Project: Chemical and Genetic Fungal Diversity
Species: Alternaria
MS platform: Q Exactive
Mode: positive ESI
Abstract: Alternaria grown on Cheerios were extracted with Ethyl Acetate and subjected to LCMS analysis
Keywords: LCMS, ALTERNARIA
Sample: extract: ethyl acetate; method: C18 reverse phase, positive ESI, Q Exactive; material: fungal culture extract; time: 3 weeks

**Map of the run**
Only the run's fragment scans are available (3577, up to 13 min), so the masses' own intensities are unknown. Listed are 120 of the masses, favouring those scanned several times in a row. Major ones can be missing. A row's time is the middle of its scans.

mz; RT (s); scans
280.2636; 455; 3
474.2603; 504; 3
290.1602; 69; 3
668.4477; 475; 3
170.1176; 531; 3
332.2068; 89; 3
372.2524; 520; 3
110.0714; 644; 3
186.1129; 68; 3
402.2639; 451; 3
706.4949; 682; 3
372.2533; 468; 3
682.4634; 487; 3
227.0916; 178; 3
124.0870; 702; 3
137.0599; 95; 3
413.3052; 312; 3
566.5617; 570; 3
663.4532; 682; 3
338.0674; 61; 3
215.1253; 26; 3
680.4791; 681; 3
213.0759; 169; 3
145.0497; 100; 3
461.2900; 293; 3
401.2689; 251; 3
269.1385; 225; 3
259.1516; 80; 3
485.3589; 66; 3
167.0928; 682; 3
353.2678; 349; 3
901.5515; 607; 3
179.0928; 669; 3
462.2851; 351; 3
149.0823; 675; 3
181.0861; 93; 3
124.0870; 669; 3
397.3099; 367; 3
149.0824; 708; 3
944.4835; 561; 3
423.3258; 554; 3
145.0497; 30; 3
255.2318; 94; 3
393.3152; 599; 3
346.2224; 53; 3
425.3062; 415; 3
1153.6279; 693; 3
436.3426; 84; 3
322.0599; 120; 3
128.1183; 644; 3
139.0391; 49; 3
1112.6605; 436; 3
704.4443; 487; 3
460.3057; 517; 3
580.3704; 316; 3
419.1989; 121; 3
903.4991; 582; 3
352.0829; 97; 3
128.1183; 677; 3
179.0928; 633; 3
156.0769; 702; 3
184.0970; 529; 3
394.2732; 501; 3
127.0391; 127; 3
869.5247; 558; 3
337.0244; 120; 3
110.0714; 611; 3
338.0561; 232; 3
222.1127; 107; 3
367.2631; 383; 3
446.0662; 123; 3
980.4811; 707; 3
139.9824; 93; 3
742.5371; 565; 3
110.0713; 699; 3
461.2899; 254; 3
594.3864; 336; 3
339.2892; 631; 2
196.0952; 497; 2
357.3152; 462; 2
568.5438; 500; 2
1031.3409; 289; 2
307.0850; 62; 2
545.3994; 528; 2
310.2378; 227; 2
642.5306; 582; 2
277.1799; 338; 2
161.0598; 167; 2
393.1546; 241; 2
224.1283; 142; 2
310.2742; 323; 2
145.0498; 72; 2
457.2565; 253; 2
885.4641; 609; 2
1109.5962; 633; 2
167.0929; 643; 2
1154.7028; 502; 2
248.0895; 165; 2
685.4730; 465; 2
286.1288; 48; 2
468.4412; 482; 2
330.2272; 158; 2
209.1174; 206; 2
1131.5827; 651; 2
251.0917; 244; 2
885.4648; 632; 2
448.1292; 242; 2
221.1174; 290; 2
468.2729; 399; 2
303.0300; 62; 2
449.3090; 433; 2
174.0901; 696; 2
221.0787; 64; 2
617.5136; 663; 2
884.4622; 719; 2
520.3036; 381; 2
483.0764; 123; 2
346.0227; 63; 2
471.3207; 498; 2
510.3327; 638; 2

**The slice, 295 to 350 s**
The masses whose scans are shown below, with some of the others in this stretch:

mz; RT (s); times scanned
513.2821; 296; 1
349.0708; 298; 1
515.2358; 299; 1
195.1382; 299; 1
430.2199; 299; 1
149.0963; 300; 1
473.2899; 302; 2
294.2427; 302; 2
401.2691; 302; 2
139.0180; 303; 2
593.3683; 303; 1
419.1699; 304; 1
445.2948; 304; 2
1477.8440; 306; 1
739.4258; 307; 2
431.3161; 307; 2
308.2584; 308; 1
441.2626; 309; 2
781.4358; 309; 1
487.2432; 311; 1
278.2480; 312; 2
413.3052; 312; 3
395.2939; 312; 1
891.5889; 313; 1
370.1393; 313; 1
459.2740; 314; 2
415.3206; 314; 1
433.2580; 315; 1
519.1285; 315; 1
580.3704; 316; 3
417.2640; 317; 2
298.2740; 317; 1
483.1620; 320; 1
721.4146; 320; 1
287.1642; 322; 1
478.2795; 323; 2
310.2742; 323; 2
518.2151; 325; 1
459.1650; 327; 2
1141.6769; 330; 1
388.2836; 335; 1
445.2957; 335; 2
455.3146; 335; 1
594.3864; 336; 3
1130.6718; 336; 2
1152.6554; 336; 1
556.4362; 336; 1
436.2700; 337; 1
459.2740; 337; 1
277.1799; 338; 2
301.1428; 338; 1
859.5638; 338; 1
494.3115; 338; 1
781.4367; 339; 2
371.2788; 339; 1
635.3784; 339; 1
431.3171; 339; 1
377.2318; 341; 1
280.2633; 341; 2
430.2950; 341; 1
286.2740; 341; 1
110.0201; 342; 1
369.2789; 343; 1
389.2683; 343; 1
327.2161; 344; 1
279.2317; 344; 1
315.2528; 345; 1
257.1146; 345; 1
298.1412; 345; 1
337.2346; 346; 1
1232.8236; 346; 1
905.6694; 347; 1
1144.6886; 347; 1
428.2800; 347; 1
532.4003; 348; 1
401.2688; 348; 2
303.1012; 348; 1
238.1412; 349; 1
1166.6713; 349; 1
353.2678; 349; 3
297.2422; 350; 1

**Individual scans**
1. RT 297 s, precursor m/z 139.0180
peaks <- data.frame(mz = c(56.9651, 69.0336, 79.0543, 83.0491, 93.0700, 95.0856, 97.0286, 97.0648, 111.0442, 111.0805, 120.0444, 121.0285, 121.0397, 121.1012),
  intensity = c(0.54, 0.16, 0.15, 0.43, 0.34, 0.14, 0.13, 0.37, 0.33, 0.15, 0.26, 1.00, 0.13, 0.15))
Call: Reads as calcium adduct ion (CaC4H7N2O+). A better scan would help confirm this.

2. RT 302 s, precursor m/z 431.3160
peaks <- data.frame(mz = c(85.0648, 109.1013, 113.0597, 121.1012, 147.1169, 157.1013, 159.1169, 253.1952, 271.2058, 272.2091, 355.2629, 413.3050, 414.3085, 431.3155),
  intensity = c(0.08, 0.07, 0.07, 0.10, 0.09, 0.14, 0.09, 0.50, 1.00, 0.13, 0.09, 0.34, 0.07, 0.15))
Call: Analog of diosgenin (CC1CCC2(OC1)OC1CC3C4CC=C5CC(O)CCC5(C)C4CCC3(C)C1C2C); mass difference +15.9949, +O. 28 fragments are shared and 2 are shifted. That gives C27H42O4 ([M+H]+). Most simply an extra oxygen (hydroxylated or oxidized form), position undetermined. The scaffold is a hypothesis.
Annotated peaks: 109.1013 = C8H13+ | 121.1012 = C9H13+ | 147.1169 = C11H15+ | 157.1013 = C12H13+ | 159.1169 = C12H15+ | 253.1952 = C19H25+ | 271.2058 = C19H27O+ | 431.3155 = precursor

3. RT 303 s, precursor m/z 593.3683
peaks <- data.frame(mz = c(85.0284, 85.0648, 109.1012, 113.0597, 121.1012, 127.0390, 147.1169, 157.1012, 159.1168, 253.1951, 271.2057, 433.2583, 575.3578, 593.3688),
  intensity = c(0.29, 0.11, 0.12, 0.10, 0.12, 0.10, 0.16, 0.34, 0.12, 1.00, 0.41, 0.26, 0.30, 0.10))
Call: Ion formula C33H53O9+; adduct and structure open. Likely class: Steroids and steroid derivatives.
Annotated peaks: 85.0284 = C4H5O2+ | 85.0648 = C5H9O+ | 109.1012 = C8H13+ | 113.0597 = C6H9O2+ | 121.1012 = C9H13+ | 127.0390 = C6H7O3+ | 147.1169 = C11H15+ | 157.1012 = C12H13+ | 159.1168 = C12H15+ | 253.1951 = C19H25+ | 271.2057 = C19H27O+ | 433.2583 = C25H37O6+ | 575.3578 = C33H51O8+ | 593.3688 = precursor

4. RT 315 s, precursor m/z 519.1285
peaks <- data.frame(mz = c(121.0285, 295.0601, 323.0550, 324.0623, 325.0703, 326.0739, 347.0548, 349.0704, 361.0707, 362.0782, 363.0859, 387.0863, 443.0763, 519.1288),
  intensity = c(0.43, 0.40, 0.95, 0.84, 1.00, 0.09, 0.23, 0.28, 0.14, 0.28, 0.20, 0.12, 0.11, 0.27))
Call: Best ion formula, uncertain: C28H23O10+.
Annotated peaks: 121.0285 = C7H5O2+ | 295.0601 = C17H11O5+ | 323.0550 = C18H11O6+ | 324.0623 = C18H12O6+• | 325.0703 = C18H13O6+ | 347.0548 = C20H11O6+ | 349.0704 = C20H13O6+ | 361.0707 = C21H13O6+ | 362.0782 = C21H14O6+• | 363.0859 = C21H15O6+ | 387.0863 = C23H15O6+ | 443.0763 = C25H15O8+ | 519.1288 = precursor

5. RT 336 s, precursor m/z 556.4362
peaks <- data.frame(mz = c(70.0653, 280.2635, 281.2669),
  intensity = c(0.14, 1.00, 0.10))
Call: Best ion formula, uncertain: C35H58NO4+.
Annotated peaks: 70.0653 = C4H8N+ | 280.2635 = C18H34NO+

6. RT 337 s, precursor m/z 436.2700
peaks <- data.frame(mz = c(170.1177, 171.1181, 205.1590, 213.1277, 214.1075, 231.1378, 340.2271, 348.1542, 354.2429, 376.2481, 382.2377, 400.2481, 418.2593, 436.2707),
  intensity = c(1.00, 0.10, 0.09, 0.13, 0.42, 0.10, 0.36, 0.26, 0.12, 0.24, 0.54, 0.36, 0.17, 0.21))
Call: Likely formula C24H37NO6 ([M+H]+, ion C24H38NO6+).
Annotated peaks: 170.1177 = C9H16NO2+ | 205.1590 = C14H21O+ | 213.1277 = C15H17O+ | 214.1075 = C10H16NO4+ | 231.1378 = C15H19O2+ | 340.2271 = C22H30NO2+ | 354.2429 = C23H32NO2+ | 376.2481 = C22H34NO4+ | 382.2377 = C24H32NO3+ | 400.2481 = C24H34NO4+ | 418.2593 = C24H36NO5+ | 436.2707 = precursor

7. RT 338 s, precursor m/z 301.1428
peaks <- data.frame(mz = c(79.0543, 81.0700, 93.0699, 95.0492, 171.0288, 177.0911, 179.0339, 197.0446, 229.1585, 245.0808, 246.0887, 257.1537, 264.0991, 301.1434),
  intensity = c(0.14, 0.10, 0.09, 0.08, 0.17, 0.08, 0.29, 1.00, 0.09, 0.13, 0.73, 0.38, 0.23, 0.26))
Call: Best ion formula, uncertain: C18H21O4+.
Annotated peaks: 79.0543 = C6H7+ | 81.0700 = C6H9+ | 93.0699 = C7H9+ | 95.0492 = C6H7O+ | 177.0911 = C11H13O2+ | 179.0339 = C9H7O4+ | 229.1585 = C16H21O+ | 245.0808 = C14H13O4+ | 246.0887 = C14H14O4+• | 257.1537 = C17H21O2+ | 301.1434 = precursor

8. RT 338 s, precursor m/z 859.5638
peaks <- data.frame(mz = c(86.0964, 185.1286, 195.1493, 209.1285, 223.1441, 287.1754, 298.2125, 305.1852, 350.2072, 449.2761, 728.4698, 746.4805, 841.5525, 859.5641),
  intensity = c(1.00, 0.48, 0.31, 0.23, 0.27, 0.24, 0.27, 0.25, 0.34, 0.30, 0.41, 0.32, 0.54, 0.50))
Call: Losses from the precursor: H2O to 841.5525. Fragments with one fitting formula: 86.0964 C5H12N+. No confident formula. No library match.

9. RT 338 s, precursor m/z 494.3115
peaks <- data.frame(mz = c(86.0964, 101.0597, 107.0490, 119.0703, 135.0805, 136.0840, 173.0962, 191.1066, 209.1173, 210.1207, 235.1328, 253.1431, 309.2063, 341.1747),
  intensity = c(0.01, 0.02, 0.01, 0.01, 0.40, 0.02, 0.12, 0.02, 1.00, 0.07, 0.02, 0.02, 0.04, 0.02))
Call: Likely CCCCOCCOCC(O)COc1ccc(C(C)(C)c2ccc(OCC(O)CO)cc2)cc1 (C27H40O7, [M+NH4]+). Likely class: Benzene and substituted derivatives.
Annotated peaks: 135.0805 = C9H11O+ | 173.0962 = C12H13O+ | 209.1173 = C12H17O3+ from *C(C)(C)c1ccc(OCC(O)CO)cc1
Candidates for C27H40O7 [M+NH4]+, with the chance of each: CCCCOCCOCC(O)COc1ccc(C(C)(C)c2ccc(OCC(O)CO)cc2)cc1 (0.78) | none of these (0.22)

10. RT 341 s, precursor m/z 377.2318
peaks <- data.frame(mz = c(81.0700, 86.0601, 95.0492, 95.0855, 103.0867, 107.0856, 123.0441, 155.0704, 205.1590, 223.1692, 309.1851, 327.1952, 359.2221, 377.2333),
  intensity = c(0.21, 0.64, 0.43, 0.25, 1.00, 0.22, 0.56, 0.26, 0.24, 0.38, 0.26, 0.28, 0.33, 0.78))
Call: Likely formula C22H32O5 ([M+H]+, ion C22H33O5+). Likely class: Prenol lipids.
Annotated peaks: 81.0700 = C6H9+ | 95.0492 = C6H7O+ | 95.0855 = C7H11+ | 107.0856 = C8H11+ | 123.0441 = C7H7O2+ | 155.0704 = C8H11O3+ | 205.1590 = C14H21O+ | 223.1692 = C14H23O2+ | 309.1851 = C21H25O2+ | 327.1952 = C21H27O3+ | 359.2221 = C22H31O4+ | 377.2333 = precursor

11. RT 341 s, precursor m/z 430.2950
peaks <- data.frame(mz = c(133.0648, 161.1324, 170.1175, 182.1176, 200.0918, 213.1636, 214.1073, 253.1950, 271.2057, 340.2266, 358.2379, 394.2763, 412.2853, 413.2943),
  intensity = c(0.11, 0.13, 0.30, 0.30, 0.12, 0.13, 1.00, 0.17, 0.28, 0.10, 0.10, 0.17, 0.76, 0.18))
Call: [M+H]+ of C26H39NO4; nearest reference CCC(C)c1c(O)c(C(=O)C2C3C(C)CC(C)CC3C=CC2C2(C)OC2C)c(O)n1C, or a close isomer.
Annotated peaks: 161.1324 = C12H17+ | 170.1175 = C9H16NO2+ | 182.1176 = C10H16NO2+ | 213.1636 = C16H21+ | 214.1073 = C10H16NO4+ | 340.2266 = C22H30NO2+ | 358.2379 = C22H32NO3+ | 412.2853 = C26H38NO3+

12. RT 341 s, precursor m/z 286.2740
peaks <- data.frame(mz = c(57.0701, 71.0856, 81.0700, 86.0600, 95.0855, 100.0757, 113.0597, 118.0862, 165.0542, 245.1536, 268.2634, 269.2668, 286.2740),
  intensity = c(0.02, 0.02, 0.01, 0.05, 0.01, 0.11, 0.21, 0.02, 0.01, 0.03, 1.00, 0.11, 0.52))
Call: Likely formula C17H35NO2 ([M+H]+, ion C17H36NO2+).
Annotated peaks: 86.0600 = C4H8NO+ | 100.0757 = C5H10NO+ | 113.0597 = C6H9O2+ | 268.2634 = C17H34NO+ | 286.2740 = precursor

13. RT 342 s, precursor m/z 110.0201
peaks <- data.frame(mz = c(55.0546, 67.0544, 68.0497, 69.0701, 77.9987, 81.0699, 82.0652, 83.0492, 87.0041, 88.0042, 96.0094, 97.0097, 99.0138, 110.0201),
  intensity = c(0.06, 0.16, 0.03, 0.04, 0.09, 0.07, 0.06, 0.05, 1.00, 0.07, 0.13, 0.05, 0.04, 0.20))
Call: No confident formula. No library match.

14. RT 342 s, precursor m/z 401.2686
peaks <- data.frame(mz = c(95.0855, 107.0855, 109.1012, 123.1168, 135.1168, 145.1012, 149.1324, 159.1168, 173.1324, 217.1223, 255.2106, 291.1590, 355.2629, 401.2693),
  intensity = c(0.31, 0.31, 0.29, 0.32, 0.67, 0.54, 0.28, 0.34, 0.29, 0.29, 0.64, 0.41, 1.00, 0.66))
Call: Level 3: related to the [M+H-2H2O]+ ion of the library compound, CC(C=CC(=O)O)C1CCC2C3CCC4CC(O)CCC4(C)C3CC(O)C12C, with +CH2O2 (+46.0055 Da). (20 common, 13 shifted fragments) That gives C25H37O4+. The formula is firmer than the structure.
Annotated peaks: 95.0855 = C7H11+ | 107.0855 = C8H11+ | 109.1012 = C8H13+ | 135.1168 = C10H15+ | 145.1012 = C11H13+ | 149.1324 = C11H17+ | 159.1168 = C12H15+ | 173.1324 = C13H17+ | 217.1223 = C14H17O2+ | 255.2106 = C19H27+ | 291.1590 = C17H23O4+ | 355.2629 = C24H35O2+ | 401.2693 = precursor

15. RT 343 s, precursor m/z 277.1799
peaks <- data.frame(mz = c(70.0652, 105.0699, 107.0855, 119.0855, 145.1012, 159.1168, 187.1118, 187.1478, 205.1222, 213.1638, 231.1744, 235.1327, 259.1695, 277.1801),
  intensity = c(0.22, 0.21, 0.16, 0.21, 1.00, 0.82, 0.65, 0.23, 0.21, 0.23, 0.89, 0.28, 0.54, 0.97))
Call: Losses from the precursor: H2O to 259.1695, C3H6 to 235.1327, CH2O2 to 231.1744, CH2O2 + H2O to 213.1638. Fragments with one fitting formula: 159.1168 C12H15+, 145.1012 C11H13+, 119.0855 C9H11+, 107.0855 C8H11+, 105.0699 C8H9+, 70.0652 C4H8N+. No confident formula. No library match.

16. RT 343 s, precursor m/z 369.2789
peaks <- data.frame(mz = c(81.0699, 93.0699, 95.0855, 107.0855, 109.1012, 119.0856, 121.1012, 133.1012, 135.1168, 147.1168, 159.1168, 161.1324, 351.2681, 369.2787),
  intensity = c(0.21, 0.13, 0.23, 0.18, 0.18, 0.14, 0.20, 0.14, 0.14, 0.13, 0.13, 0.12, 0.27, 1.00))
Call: Ion formula C25H37O2+; adduct and structure open.
Annotated peaks: 81.0699 = C6H9+ | 93.0699 = C7H9+ | 95.0855 = C7H11+ | 107.0855 = C8H11+ | 109.1012 = C8H13+ | 119.0856 = C9H11+ | 121.1012 = C9H13+ | 133.1012 = C10H13+ | 135.1168 = C10H15+ | 147.1168 = C11H15+ | 159.1168 = C12H15+ | 161.1324 = C12H17+ | 351.2681 = C25H35O+ | 369.2787 = precursor

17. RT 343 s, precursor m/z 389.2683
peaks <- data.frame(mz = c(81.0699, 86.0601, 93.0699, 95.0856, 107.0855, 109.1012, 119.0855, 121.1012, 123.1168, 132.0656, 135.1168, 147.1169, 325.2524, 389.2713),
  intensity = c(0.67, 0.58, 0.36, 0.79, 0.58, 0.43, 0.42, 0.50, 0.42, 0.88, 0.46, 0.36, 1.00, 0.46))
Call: Ion formula C24H37O4+; adduct and structure open.
Annotated peaks: 81.0699 = C6H9+ | 93.0699 = C7H9+ | 95.0856 = C7H11+ | 107.0855 = C8H11+ | 109.1012 = C8H13+ | 119.0855 = C9H11+ | 121.1012 = C9H13+ | 123.1168 = C9H15+ | 135.1168 = C10H15+ | 147.1169 = C11H15+ | 325.2524 = C23H33O+ | 389.2713 = precursor

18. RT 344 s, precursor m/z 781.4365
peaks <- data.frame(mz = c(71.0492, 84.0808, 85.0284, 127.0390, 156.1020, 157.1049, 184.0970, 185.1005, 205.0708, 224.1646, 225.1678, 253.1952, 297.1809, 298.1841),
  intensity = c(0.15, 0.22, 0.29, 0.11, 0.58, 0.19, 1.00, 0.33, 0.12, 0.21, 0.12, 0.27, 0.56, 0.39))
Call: Fragments with one fitting formula: 156.1020 C8H14NO2+, 127.0390 C6H7O3+, 85.0284 C4H5O2+, 84.0808 C5H10N+, 71.0492 C4H7O+. No confident formula. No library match.

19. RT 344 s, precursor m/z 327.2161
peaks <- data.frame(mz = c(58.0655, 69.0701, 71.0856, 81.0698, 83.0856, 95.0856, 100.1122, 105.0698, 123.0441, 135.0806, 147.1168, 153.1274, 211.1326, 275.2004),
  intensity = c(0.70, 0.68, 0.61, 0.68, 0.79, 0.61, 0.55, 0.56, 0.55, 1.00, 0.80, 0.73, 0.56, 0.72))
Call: Best ion formula, uncertain: C18H31O5+.
Annotated peaks: 69.0701 = C5H9+ | 71.0856 = C5H11+ | 81.0698 = C6H9+ | 83.0856 = C6H11+ | 95.0856 = C7H11+ | 105.0698 = C8H9+ | 123.0441 = C7H7O2+ | 135.0806 = C9H11O+ | 147.1168 = C11H15+ | 153.1274 = C10H17O+ | 211.1326 = C12H19O3+

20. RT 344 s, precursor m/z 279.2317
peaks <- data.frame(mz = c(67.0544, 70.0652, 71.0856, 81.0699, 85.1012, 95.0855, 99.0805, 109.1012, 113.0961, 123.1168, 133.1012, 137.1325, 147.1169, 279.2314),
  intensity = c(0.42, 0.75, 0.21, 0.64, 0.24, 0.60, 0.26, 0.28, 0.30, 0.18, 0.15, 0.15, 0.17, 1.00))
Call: Precursor ion composition C18H31O2+; no structure assigned.
Annotated peaks: 67.0544 = C5H7+ | 71.0856 = C5H11+ | 81.0699 = C6H9+ | 85.1012 = C6H13+ | 95.0855 = C7H11+ | 99.0805 = C6H11O+ | 109.1012 = C8H13+ | 113.0961 = C7H13O+ | 123.1168 = C9H15+ | 133.1012 = C10H13+ | 137.1325 = C10H17+ | 147.1169 = C11H15+ | 279.2314 = precursor

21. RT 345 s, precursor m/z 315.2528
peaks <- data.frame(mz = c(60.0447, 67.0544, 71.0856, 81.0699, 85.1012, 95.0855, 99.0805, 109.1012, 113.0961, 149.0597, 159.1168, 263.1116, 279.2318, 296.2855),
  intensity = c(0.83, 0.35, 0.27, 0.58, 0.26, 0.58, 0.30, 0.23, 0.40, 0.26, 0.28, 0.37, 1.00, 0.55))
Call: A weak lead: FA 18:1;O2, C18H34O4, [M+H]+.
Annotated peaks: 67.0544 = C5H7+ | 71.0856 = C5H11+ | 81.0699 = C6H9+ | 85.1012 = C6H13+ | 95.0855 = C7H11+ | 99.0805 = C6H11O+ | 109.1012 = C8H13+ | 113.0961 = C7H13O+ | 159.1168 = C12H15+ | 279.2318 = C18H31O2+

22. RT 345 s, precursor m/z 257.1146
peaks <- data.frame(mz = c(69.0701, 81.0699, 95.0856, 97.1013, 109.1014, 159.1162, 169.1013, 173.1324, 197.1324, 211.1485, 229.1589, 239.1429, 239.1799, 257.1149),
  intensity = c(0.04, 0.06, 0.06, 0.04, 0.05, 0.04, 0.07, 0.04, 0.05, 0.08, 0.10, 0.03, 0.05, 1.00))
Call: Best ion formula, uncertain: C14H18NaO3+.
Annotated peaks: 69.0701 = C5H9+ | 81.0699 = C6H9+ | 95.0856 = C7H11+ | 97.1013 = C7H13+ | 109.1014 = C8H13+ | 159.1162 = C12H15+ | 169.1013 = C13H13+ | 173.1324 = C13H17+ | 257.1149 = precursor

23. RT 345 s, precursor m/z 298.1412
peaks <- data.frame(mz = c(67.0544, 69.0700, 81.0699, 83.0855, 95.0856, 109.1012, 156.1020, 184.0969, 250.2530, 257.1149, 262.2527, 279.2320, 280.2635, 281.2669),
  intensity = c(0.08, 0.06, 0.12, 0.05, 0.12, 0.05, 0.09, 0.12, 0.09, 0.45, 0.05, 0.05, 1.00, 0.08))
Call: Best ion formula, uncertain: C16H21NNaO3+. This ion alone may not settle the call. Much of the strong signal is not assigned to this ion.

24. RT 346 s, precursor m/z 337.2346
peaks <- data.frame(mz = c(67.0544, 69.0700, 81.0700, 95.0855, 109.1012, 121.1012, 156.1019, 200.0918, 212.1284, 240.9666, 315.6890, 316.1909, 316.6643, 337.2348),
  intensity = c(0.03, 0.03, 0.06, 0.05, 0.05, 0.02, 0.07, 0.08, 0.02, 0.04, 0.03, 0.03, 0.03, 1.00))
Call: Elutes with scan 21, and together they fit one molecule, C18H34O4, as [M+H]+ there and [M+Na]+ here. The ion is then C18H34NaO4+.
Annotated peaks: 67.0544 = C5H7+ | 69.0700 = C5H9+ | 81.0700 = C6H9+ | 95.0855 = C7H11+ | 109.1012 = C8H13+ | 121.1012 = C9H13+ | 337.2348 = precursor

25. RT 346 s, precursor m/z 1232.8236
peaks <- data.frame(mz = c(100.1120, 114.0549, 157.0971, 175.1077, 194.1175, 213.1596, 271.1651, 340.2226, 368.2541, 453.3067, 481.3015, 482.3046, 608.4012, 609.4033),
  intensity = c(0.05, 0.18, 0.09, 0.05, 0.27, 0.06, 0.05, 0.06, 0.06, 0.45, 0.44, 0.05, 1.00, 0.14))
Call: Likely formula C31H53N5O7 ([2M+NH4]+, ion C62H110N11O14+). Likely class: Peptidomimetics. This ion alone may not settle the call.
Annotated peaks: 100.1120 = C6H14N+ | 114.0549 = C5H8NO2+ | 157.0971 = C7H13N2O2+ | 175.1077 = C7H15N2O3+ | 194.1175 = C11H16NO2+ | 213.1596 = C11H21N2O2+ | 271.1651 = C13H23N2O4+ | 340.2226 = C17H30N3O4+ | 368.2541 = C19H34N3O4+

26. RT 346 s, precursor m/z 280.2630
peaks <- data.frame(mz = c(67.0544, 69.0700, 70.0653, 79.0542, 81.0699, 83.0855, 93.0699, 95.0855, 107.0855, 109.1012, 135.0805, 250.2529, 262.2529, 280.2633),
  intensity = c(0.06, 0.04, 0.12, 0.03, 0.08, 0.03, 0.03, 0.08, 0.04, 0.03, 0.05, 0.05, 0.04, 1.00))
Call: Ion formula C18H34NO+; adduct and structure open.
Annotated peaks: 67.0544 = C5H7+ | 69.0700 = C5H9+ | 70.0653 = C4H8N+ | 79.0542 = C6H7+ | 81.0699 = C6H9+ | 83.0855 = C6H11+ | 93.0699 = C7H9+ | 95.0855 = C7H11+ | 107.0855 = C8H11+ | 109.1012 = C8H13+ | 135.0805 = C9H11O+ | 250.2529 = C17H32N+ | 262.2529 = C18H32N+ | 280.2633 = precursor

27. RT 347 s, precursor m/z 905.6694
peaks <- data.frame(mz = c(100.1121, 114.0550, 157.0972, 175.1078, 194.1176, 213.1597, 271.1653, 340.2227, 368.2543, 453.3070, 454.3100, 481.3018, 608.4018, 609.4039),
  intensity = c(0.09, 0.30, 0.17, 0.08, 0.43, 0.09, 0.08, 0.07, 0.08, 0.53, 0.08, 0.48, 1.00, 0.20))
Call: Fragments with one fitting formula: 157.0972 C7H13N2O2+, 114.0550 C5H8NO2+, 100.1121 C6H14N+. No confident formula. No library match.

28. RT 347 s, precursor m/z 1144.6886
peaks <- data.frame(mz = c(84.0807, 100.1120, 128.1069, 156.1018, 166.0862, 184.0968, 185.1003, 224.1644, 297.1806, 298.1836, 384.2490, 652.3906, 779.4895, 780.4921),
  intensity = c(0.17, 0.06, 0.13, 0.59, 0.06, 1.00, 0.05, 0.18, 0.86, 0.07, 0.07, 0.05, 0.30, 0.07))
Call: Fragments with one fitting formula: 156.1018 C8H14NO2+, 128.1069 C7H14NO+, 100.1120 C6H14N+, 84.0807 C5H10N+. No confident formula. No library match.

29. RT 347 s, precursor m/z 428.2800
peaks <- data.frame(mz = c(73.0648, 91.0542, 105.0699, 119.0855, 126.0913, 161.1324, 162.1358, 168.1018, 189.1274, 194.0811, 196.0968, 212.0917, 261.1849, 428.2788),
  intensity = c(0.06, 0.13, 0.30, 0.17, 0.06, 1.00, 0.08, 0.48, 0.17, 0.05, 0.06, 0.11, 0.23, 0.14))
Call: Ion formula C26H38NO4+; adduct and structure open.
Annotated peaks: 73.0648 = C4H9O+ | 91.0542 = C7H7+ | 105.0699 = C8H9+ | 119.0855 = C9H11+ | 126.0913 = C7H12NO+ | 161.1324 = C12H17+ | 168.1018 = C9H14NO2+ | 189.1274 = C13H17O+ | 194.0811 = C10H12NO3+ | 196.0968 = C10H14NO3+ | 212.0917 = C10H14NO4+ | 261.1849 = C17H25O2+ | 428.2788 = precursor

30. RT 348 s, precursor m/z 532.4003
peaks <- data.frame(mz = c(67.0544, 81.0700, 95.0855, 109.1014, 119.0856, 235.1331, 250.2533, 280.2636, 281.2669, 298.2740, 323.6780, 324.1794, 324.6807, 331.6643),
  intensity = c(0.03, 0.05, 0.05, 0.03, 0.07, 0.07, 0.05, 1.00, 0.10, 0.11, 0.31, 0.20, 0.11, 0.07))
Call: Fragments with one fitting formula: 119.0856 C9H11+, 95.0855 C7H11+, 81.0700 C6H9+. No confident formula. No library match.

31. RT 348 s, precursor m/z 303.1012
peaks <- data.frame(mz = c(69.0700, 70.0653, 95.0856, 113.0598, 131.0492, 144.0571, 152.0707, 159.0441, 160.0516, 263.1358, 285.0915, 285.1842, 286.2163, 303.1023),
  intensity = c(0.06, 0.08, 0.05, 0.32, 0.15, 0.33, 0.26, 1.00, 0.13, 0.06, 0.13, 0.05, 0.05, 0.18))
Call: Likely formula C20H14O3 ([M+H]+, ion C20H15O3+).
Annotated peaks: 131.0492 = C9H7O+ | 144.0571 = C10H8O+• | 159.0441 = C10H7O2+ | 160.0516 = C10H8O2+• | 285.0915 = C20H13O2+ | 303.1023 = precursor
Candidates for C20H14O3 [M+H]+, with the chance of each: 1-(2-hydroxynaphthalen-1-yl)naphthalene-2,7-diol, Oc1ccc2ccc(O)c(-c3c(O)ccc4ccccc34)c2c1 (0.11) | 5-(5-hydroxynaphthalen-1-yl)oxynaphthalen-1-ol, Oc1cccc2c(Oc3cccc4c(O)cccc34)cccc12 (0.05) | 1-(2-hydroxynaphthalen-1-yl)naphthalene-2,6-diol, Oc1ccc2c(-c3c(O)ccc4ccccc34)c(O)ccc2c1 (in silico) (0.03) | none of these (0.81)

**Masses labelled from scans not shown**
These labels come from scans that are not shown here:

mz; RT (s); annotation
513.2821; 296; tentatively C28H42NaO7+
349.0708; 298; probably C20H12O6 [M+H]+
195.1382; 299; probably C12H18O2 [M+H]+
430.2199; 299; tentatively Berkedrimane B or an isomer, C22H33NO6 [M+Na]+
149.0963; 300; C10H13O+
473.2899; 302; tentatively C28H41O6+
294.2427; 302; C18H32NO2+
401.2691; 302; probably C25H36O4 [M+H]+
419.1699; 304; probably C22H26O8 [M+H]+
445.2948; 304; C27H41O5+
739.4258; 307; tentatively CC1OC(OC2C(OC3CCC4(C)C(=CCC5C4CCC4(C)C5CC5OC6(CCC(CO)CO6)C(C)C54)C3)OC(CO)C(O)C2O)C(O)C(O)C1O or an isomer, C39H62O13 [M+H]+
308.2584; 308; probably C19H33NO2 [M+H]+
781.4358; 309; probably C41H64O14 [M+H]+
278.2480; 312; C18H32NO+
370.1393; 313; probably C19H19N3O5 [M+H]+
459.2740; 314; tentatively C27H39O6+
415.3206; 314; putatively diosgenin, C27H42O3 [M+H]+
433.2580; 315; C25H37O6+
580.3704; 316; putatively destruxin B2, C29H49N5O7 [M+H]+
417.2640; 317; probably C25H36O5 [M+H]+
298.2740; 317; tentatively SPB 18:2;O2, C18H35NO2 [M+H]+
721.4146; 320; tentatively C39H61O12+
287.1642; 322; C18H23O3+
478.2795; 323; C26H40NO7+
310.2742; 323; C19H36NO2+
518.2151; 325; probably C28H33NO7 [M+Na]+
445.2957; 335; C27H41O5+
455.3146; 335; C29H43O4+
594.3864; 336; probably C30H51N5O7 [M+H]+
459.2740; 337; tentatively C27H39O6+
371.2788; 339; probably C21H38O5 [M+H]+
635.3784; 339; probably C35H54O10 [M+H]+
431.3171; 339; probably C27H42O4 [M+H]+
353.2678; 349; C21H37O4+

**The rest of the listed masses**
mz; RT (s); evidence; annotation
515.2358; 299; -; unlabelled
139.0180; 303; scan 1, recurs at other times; probably a calcium adduct ion (perhaps background, or a peak's tail)
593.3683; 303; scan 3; C33H53O9+
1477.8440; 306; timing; probably [2M+H]+ of the molecule that gives 739.4258 (C39H62O13)
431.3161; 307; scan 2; probably C27H42O4 [M+H]+
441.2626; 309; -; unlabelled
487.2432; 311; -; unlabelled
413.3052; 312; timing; probably [M+H-H2O]+ of the molecule that gives 431.3161 (C27H42O4)
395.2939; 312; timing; probably [M+H-2H2O]+ of the molecule that gives 431.3161 (C27H42O4)
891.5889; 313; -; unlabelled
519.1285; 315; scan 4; tentatively C28H23O10+
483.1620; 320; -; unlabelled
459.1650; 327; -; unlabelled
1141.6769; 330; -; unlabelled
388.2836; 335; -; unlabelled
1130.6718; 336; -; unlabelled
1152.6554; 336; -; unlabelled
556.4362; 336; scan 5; tentatively C35H58NO4+
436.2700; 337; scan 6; probably C24H37NO6 [M+H]+
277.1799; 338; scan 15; unlabelled
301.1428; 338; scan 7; tentatively C18H21O4+
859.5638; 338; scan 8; unlabelled
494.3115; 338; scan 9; likely CCCCOCCOCC(O)COc1ccc(C(C)(C)c2ccc(OCC(O)CO)cc2)cc1, C27H40O7 [M+NH4]+, usually a lab contaminant
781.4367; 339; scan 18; unlabelled
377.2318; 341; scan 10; probably C22H32O5 [M+H]+
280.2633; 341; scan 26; C18H34NO+
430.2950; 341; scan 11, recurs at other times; tentatively CCC(C)c1c(O)c(C(=O)C2C3C(C)CC(C)CC3C=CC2C2(C)OC2C)c(O)n1C or an isomer, C26H39NO4 [M+H]+ (perhaps background, or a peak's tail)
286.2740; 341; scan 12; probably C17H35NO2 [M+H]+
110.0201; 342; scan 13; unlabelled
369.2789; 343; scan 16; C25H37O2+
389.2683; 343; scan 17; C24H37O4+
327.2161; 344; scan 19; tentatively C18H31O5+
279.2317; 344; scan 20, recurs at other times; C18H31O2+ (perhaps background, or a peak's tail)
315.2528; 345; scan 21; tentatively FA 18:1;O2, C18H34O4 [M+H]+
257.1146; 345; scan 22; tentatively C14H18NaO3+
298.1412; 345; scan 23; tentatively C16H21NNaO3+ (the spectrum may be mixed)
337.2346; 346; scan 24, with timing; probably [M+Na]+ of the molecule that gives 315.2528 (tentatively FA 18:1;O2)
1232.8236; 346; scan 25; probably C31H53N5O7 [2M+NH4]+
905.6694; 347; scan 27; unlabelled
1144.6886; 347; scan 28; unlabelled
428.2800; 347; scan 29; C26H38NO4+
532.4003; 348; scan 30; unlabelled
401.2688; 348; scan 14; C25H37O4+
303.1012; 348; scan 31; probably C20H14O3 [M+H]+
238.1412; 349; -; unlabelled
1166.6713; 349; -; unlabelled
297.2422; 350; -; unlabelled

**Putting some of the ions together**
- At 307 s, 2 masses probably come from one molecule, tentatively CC1OC(OC2C(OC3CCC4(C)C(=CCC5C4CCC4(C)C5CC5OC6(CCC(CO)CO6)C(C)C54)C3)OC(CO)C(O)C2O)C(O)C(O)C1O or an isomer (C39H62O13): 739.4258 [M+H]+ and 1477.8440 [2M+H]+.
- At 307 s, 3 masses probably come from one molecule, C27H42O4: 431.3161 [M+H]+, 413.3052 [M+H-H2O]+ and 395.2939 [M+H-2H2O]+.
- At 345 s, 2 masses probably come from one molecule, tentatively FA 18:1;O2 (C18H34O4): 315.2528 [M+H]+ and 337.2346 [M+Na]+.